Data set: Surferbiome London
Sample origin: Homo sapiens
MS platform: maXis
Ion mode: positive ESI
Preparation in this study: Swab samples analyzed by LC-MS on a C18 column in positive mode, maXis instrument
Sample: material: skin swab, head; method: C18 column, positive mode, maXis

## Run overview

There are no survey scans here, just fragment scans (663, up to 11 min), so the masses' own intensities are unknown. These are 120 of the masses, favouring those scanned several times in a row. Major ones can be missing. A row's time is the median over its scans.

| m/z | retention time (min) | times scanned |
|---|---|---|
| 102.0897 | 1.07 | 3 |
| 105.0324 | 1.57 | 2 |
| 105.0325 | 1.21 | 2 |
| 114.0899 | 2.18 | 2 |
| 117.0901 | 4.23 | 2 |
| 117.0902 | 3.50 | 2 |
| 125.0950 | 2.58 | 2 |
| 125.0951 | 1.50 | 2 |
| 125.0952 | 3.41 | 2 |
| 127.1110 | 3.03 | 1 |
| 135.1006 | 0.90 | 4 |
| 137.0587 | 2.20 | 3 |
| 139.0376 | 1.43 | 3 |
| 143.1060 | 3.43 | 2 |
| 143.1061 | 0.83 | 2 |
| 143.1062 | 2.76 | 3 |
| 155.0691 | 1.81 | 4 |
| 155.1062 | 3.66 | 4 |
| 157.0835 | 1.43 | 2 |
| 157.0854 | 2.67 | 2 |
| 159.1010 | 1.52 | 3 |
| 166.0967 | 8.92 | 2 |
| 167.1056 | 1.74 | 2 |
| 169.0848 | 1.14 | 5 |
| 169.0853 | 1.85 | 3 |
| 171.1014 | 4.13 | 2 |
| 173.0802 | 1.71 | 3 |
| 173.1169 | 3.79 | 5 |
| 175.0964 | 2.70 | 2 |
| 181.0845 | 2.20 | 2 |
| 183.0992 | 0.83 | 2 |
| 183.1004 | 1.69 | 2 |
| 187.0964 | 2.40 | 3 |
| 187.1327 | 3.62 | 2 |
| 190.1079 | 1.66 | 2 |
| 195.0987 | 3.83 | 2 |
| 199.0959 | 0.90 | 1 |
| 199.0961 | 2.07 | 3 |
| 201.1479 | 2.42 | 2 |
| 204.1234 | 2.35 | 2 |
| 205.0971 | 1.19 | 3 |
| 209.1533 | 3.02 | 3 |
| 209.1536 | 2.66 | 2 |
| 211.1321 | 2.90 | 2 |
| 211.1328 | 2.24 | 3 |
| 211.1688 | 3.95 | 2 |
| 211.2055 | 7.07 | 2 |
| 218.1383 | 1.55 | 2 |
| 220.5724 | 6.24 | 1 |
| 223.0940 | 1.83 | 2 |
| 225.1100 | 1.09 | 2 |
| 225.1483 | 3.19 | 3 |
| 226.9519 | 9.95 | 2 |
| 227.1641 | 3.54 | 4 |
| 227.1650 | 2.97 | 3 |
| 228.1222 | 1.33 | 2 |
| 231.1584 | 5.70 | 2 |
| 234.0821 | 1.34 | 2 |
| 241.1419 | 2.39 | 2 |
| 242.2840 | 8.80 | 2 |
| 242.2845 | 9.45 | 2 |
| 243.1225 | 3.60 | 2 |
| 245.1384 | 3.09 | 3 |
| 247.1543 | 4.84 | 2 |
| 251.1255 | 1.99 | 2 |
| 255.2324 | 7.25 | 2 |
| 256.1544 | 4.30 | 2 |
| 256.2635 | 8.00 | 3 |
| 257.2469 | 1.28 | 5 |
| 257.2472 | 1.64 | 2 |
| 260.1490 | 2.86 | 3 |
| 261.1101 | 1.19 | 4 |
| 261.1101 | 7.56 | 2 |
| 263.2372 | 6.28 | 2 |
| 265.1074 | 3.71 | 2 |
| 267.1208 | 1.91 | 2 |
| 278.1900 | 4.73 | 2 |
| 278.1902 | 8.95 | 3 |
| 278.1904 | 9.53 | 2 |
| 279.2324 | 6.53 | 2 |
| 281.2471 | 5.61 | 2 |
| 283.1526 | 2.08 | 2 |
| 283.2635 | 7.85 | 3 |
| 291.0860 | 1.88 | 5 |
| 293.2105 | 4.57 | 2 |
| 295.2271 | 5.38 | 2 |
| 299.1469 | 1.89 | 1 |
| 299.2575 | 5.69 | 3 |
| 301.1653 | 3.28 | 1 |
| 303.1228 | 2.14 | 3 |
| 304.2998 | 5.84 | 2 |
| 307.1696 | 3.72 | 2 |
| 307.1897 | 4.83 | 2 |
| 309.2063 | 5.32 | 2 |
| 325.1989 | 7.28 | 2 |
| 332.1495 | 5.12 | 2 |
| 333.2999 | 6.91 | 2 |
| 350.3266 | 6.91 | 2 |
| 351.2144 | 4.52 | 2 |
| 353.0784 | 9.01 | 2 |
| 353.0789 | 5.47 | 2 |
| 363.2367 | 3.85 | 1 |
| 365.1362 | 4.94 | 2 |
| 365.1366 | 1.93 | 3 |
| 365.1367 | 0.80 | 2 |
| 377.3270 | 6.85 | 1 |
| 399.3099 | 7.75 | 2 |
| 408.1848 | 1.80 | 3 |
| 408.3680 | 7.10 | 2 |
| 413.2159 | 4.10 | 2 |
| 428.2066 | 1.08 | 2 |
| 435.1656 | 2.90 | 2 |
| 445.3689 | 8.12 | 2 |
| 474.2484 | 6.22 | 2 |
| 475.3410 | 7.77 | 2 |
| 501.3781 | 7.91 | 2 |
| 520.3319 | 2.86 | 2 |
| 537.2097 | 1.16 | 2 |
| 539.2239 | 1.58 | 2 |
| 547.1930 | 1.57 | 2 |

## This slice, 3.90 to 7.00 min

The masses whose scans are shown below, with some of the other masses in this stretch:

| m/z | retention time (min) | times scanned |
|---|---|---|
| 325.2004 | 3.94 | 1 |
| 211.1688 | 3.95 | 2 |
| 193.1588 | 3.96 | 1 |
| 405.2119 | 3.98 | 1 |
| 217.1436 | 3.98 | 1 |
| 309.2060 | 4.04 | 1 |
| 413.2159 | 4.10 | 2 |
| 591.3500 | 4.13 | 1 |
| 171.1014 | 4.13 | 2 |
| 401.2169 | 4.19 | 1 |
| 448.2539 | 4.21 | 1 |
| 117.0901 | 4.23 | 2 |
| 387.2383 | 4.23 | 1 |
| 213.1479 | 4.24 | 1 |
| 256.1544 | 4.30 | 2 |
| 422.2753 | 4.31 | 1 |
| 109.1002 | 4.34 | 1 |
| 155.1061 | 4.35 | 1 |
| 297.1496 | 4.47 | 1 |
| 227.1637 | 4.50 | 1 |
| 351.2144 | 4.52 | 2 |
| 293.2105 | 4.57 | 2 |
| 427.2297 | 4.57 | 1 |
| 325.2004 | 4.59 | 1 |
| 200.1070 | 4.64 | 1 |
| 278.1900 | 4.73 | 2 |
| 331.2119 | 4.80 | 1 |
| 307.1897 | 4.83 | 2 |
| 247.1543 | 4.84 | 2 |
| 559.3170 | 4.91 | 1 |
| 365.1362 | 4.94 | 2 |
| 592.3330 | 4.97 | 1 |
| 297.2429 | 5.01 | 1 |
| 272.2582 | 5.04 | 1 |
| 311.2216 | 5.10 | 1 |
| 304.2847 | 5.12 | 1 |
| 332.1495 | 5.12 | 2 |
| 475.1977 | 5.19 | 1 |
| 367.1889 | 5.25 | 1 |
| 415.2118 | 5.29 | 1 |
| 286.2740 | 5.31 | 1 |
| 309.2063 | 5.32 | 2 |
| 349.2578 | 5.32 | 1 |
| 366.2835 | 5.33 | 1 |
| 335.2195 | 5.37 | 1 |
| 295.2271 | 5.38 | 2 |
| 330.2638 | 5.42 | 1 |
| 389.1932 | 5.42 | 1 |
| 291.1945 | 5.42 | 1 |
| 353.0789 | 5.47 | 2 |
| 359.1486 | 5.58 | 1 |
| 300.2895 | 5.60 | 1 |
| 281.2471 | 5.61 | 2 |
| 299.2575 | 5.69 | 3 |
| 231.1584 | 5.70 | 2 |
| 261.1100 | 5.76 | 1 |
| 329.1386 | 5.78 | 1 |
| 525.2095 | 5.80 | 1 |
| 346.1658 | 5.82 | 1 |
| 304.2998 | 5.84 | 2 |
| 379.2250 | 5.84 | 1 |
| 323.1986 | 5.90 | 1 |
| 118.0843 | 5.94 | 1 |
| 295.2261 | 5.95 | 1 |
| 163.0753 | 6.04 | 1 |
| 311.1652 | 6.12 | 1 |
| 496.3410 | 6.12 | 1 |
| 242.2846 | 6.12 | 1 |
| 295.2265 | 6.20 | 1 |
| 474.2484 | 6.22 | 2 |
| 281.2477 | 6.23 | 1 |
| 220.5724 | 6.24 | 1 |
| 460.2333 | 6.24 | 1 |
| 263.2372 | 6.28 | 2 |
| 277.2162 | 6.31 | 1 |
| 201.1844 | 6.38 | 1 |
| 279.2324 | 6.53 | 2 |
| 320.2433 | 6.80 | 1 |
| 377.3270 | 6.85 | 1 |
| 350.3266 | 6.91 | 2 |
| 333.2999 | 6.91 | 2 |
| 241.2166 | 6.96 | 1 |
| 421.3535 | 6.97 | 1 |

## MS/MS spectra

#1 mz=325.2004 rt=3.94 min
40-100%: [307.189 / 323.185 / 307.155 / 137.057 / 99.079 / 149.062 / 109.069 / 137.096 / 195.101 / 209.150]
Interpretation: Precursor loses H2O to 307.189. Small ions: 137.096 C9H13O+. No formula scored well. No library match.

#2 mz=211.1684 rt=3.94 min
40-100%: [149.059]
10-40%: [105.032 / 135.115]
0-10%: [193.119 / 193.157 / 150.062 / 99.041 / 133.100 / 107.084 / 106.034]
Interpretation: Ion formula C13H23O2+; adduct and structure open. This scan alone may not settle the call. Much of the strong signal is not assigned to this ion.

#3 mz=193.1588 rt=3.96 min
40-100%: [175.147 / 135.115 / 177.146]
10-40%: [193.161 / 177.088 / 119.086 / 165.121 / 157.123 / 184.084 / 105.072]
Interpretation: Precursor loses H2O to 175.147. Ion formula C13H21O+; adduct and structure open. Much of the strong signal is not assigned to this ion.

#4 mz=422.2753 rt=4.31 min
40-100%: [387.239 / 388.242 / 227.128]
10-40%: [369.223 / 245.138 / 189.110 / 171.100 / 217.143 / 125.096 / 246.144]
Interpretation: Ion formula C20H40NO8+; adduct and structure open. This scan alone may not settle the call.

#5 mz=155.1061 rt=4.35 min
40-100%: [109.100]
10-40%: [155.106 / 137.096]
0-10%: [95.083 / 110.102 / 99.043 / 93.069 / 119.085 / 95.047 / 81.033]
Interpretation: Ion C9H15O2+, likely [M+H]+ of C9H14O2; structure open. Estimated probability 0.97.
Possible structures for C9H14O2 [M+H]+ (probability): 2-nonen-4-olide, CCCCCC1C=CC(=O)O1: 0.43; 2-butan-2-yl-2,3-dihydropyran-6-one, CCC(C)C1CC=CC(=O)O1: 0.05; 2-butyl-3-methyl-2H-furan-5-one, CCCCC1OC(=O)C=C1C: 0.03; not listed: 0.49

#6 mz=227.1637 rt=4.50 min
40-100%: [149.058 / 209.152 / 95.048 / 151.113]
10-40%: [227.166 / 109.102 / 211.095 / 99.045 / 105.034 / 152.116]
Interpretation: Precursor loses H2O to 209.152. Ion formula C13H23O3+; adduct and structure open. This scan alone may not settle the call.

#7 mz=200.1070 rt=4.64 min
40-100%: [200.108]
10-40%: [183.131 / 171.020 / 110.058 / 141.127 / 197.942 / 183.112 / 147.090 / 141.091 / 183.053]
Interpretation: No formula scored well. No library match.

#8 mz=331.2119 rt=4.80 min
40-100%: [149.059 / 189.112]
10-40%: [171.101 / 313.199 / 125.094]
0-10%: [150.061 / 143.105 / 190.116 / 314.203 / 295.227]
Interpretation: Precursor loses H2O to 313.199. Tentative composition C17H31O6+. Estimated probability 0.70.
Possible structures for C17H30O6 [M+H]+ (probability): O=C(O)CCCCCCCOC(=O)CCCCCCCC(=O)O (in silico): 0.10; not listed: 0.90

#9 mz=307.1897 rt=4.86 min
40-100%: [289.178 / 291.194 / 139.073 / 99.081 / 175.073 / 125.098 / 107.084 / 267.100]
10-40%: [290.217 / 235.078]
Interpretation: Precursor loses H2O to 289.178. Tentative composition C18H27O4+. This scan alone may not settle the call. Much of the strong signal is not assigned to this ion.

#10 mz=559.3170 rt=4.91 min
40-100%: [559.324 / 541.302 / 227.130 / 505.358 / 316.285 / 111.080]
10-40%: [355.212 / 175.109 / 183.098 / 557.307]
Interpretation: Precursor loses H2O to 541.302. Small ions: 111.080 C7H11O+. No formula scored well. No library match.

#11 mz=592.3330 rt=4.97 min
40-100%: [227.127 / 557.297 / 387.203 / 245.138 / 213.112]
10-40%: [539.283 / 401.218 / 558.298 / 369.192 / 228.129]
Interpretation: Tentative composition C28H50NO12+.

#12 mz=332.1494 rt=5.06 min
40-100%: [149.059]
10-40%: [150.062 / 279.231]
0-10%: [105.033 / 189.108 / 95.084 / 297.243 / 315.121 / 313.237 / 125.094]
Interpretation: Ion formula C18H22NO5+; adduct and structure open. Estimated probability 0.95.

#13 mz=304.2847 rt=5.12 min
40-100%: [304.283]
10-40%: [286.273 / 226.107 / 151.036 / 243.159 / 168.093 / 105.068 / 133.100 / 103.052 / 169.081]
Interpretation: Precursor loses H2O to 286.273. Tentative composition C17H38NO3+.

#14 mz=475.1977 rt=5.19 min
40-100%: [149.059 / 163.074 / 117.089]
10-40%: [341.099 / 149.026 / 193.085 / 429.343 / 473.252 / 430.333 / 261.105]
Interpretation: No formula scored well. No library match.

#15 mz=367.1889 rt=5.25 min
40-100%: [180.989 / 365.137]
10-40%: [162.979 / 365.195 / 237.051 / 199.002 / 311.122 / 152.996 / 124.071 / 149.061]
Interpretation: Tentative composition C16H32O7P+.

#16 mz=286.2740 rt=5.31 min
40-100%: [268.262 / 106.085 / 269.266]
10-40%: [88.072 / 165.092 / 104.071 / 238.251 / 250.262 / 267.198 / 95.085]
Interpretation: Precursor loses H2O to 268.262. Ion formula C17H36NO2+; adduct and structure open. Much of the strong signal is not assigned to this ion.

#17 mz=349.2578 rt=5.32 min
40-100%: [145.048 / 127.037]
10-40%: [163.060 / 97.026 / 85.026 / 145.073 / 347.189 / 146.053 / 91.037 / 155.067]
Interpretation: Tentative composition C18H37O6+. This scan alone may not settle the call. Much of the strong signal is not assigned to this ion.

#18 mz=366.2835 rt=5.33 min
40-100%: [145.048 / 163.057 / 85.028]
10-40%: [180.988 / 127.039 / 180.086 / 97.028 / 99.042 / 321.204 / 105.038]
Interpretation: Small ions: 127.039 C6H7O3+, 85.028 C4H5O2+. No formula scored well. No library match.

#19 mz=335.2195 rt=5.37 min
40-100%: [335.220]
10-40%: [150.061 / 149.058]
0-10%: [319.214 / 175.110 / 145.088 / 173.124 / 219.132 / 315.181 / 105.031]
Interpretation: Tentative composition C18H32NaO4+. This scan alone may not settle the call.

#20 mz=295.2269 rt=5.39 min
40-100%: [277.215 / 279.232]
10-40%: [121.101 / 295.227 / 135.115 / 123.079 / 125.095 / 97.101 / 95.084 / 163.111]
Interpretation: Precursor loses H2O to 277.215. Ion formula C18H31O3+; adduct and structure open.

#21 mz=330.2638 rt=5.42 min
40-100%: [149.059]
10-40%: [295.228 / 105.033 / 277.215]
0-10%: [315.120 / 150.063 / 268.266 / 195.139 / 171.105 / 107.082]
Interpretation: Tentative composition C18H36NO4+. Estimated probability 0.81.

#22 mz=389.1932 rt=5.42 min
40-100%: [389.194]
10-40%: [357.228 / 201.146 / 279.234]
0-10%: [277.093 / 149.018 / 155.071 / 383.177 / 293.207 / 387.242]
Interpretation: Tentative composition C20H30NaO6+.

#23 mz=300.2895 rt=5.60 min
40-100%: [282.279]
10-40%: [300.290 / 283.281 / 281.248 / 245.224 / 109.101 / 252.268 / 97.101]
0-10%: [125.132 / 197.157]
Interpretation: Ion formula C18H38NO2+; adduct and structure open. Estimated probability 1.00.

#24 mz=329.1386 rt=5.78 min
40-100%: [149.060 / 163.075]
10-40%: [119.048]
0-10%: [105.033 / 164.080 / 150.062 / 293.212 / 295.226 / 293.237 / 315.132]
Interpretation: [M+H]+ of C19H20O5; best candidate, uncertain: 2-(2-benzoyloxyethoxy)ethyl 4-methylbenzoate, Cc1ccc(C(=O)OCCOCCOC(=O)c2ccccc2)cc1. Estimated probability 0.60.
Possible structures for C19H20O5 [M+H]+ (probability): 2-(2-benzoyloxyethoxy)ethyl 4-methylbenzoate, Cc1ccc(C(=O)OCCOCCOC(=O)c2ccccc2)cc1: 0.60; not listed: 0.40

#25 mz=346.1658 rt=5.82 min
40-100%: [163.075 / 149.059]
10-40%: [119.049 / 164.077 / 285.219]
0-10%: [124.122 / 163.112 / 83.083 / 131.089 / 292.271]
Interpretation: Elutes with scan 24, and together they fit one molecule, C19H20O5, as [M+H]+ there and [M+NH4]+ here. The ion is then C19H24NO5+.

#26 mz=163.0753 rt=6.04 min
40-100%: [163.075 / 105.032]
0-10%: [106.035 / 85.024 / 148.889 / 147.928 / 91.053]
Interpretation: Ion formula C10H11O2+; adduct and structure open. May be an in-source fragment. Estimated probability 1.00.

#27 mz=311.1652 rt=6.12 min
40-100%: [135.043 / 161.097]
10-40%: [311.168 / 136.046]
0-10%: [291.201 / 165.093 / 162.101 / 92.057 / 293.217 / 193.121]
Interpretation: [M+H]+ of C20H22O3; best candidate, uncertain: Avobenzone, COc1ccc(C(=O)CC(=O)c2ccc(C(C)(C)C)cc2)cc1. Estimated probability 0.62.
Possible structures for C20H22O3 [M+H]+ (probability): Avobenzone, COc1ccc(C(=O)CC(=O)c2ccc(C(C)(C)C)cc2)cc1: 0.62; not listed: 0.38

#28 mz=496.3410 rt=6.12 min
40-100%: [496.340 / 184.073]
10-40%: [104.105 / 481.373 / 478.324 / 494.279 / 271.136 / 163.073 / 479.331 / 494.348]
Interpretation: [M+H]+ of LPC 16:0, C24H50NO7P (rule-based lipid annotation). Branching and the place of the chain on the backbone are not determined.

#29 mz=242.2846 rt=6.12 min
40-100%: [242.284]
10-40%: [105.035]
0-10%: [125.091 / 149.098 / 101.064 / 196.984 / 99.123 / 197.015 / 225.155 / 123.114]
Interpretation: Tentative composition C16H36N+.

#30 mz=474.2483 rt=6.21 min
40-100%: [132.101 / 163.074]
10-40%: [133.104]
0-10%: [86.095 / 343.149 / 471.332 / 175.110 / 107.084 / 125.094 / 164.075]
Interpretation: Tentative composition C26H36NO7+. This scan alone may not settle the call. Estimated probability 0.78.

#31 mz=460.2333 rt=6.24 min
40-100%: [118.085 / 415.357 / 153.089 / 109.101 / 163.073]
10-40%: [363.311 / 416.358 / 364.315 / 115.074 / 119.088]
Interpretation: Tentative composition C25H34NO7+. Much of the strong signal is not assigned to this ion.

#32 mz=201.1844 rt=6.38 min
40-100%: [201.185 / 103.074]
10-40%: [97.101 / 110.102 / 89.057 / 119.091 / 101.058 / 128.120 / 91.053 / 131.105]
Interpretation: Tentative composition C12H25O2+.

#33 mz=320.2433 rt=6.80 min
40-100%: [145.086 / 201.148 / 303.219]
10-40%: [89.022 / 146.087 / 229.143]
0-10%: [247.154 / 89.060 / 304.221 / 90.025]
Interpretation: Small ions: 145.086 C7H13O3+, 89.022 C3H5O3+. No formula scored well. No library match.

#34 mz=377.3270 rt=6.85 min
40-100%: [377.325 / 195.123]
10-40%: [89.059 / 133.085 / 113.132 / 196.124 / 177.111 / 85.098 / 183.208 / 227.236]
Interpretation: Ion C21H45O5+, likely [M+H]+ of C21H44O5; structure open. Estimated probability 0.93.
Possible structures for C21H44O5 [M+H]+ (probability): 2-[2-[2-(2-tridecoxyethoxy)ethoxy]ethoxy]ethanol, CCCCCCCCCCCCCOCCOCCOCCOCCO: 0.43; 2-[2-[2-[2-(11-methyldodecoxy)ethoxy]ethoxy]ethoxy]ethanol, CC(C)CCCCCCCCCCOCCOCCOCCOCCO: 0.05; not listed: 0.52

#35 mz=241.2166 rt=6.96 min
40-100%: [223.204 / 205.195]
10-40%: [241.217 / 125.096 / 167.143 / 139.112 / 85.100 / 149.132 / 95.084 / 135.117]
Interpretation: Ion C15H29O2+, likely [M+H]+ of C15H28O2; structure open. Estimated probability 0.91.

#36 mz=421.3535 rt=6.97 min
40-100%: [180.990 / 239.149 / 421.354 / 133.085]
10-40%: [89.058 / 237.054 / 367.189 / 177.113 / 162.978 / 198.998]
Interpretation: Ion C23H49O6+, likely [M+H]+ of C23H48O6; structure open. Much of the strong signal is not assigned to this ion.

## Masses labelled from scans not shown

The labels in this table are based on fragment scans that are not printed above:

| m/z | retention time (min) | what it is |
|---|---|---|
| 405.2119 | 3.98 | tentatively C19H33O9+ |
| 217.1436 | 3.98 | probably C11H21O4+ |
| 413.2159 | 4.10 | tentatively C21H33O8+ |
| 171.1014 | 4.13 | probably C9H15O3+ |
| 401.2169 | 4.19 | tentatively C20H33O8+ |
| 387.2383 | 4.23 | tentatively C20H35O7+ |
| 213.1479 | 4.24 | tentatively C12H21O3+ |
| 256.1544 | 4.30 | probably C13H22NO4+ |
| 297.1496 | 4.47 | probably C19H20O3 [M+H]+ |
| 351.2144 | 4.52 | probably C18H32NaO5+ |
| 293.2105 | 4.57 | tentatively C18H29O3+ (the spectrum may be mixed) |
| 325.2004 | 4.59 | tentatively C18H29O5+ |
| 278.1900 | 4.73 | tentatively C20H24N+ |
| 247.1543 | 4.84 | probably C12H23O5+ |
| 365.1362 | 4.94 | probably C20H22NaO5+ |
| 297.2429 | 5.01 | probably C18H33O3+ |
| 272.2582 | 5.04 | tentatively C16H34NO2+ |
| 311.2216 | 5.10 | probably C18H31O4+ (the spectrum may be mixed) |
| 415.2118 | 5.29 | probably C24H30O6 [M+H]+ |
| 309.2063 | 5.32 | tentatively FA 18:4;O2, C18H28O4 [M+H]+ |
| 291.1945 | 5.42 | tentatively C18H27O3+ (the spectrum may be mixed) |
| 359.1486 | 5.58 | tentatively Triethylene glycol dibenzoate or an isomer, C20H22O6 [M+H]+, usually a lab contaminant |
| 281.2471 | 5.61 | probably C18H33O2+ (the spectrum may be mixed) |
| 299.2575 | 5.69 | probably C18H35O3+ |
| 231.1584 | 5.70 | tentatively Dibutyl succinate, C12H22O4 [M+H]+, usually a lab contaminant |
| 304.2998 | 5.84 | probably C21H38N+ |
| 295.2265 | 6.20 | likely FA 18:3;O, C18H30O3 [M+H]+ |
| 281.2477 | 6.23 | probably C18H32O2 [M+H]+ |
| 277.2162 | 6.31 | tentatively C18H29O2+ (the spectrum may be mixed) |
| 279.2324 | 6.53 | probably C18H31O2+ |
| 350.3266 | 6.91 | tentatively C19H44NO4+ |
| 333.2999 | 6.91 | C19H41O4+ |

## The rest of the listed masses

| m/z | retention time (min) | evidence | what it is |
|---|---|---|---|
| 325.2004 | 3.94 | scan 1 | unknown |
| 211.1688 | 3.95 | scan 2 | probably C13H23O2+ (the spectrum may be mixed) |
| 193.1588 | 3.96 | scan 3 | probably C13H21O+ (the spectrum may be mixed) |
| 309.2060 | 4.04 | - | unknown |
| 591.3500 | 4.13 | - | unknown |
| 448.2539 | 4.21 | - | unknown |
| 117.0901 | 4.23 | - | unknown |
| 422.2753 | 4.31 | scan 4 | probably C20H40NO8+ |
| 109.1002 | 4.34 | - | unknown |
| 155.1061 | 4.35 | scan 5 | probably C9H14O2 [M+H]+ |
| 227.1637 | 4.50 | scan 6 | probably C13H23O3+ |
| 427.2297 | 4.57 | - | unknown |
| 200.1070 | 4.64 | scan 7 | unknown |
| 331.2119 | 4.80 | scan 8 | tentatively C17H31O6+ |
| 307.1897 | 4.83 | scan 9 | tentatively C18H27O4+ (the spectrum may be mixed) |
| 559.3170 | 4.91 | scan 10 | unknown |
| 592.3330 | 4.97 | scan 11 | tentatively C28H50NO12+ |
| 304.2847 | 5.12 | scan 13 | tentatively C17H38NO3+ |
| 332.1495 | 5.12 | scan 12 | C18H22NO5+ |
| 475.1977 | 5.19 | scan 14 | unknown |
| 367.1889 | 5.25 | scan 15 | tentatively C16H32O7P+ |
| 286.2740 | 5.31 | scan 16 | probably C17H36NO2+ (the spectrum may be mixed) |
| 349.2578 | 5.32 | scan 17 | tentatively C18H37O6+ (the spectrum may be mixed) |
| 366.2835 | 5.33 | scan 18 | unknown |
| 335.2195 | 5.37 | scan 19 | tentatively C18H32NaO4+ |
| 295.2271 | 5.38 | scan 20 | probably C18H31O3+ |
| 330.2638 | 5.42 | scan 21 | tentatively C18H36NO4+ |
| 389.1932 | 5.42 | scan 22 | tentatively C20H30NaO6+ |
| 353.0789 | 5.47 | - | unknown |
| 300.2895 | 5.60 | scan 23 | C18H38NO2+ |
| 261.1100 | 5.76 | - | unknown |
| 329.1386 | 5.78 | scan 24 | tentatively 2-(2-benzoyloxyethoxy)ethyl 4-methylbenzoate, C19H20O5 [M+H]+, usually a lab contaminant |
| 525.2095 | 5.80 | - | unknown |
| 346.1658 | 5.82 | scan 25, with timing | probably [M+NH4]+ of the molecule that gives 329.1386 (tentatively 2-(2-benzoyloxyethoxy)ethyl 4-methylbenzoate), usually a lab contaminant |
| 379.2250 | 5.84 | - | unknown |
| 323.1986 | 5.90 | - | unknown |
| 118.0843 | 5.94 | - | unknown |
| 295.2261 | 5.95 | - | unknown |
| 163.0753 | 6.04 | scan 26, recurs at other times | C10H11O2+ (perhaps background, or a peak's tail) |
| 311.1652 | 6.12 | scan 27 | tentatively Avobenzone, C20H22O3 [M+H]+ |
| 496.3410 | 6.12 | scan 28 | LPC 16:0, C24H50NO7P [M+H]+ |
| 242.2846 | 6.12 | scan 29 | tentatively C16H36N+ |
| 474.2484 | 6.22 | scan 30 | tentatively C26H36NO7+ |
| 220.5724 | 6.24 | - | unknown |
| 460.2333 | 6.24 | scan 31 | tentatively C25H34NO7+ (the spectrum may be mixed) |
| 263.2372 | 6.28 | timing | probably [M+H-H2O]+ of the molecule that gives 281.2477 (C18H32O2) |
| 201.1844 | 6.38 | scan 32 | tentatively C12H25O2+ |
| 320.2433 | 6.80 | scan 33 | unknown |
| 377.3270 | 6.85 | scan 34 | probably C21H44O5 [M+H]+ |
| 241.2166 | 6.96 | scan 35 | probably C15H28O2 [M+H]+ |
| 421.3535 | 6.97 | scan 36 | probably C23H48O6 [M+H]+ (the spectrum may be mixed) |

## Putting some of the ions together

- At 5.78 min, 2 masses probably come from one molecule, tentatively 2-(2-benzoyloxyethoxy)ethyl 4-methylbenzoate (C19H20O5), usually a lab contaminant: 329.1386 [M+H]+ and 346.1658 [M+NH4]+.
- At 6.23 min, 2 masses probably come from one molecule, C18H32O2: 281.2477 [M+H]+ and 263.2372 [M+H-H2O]+.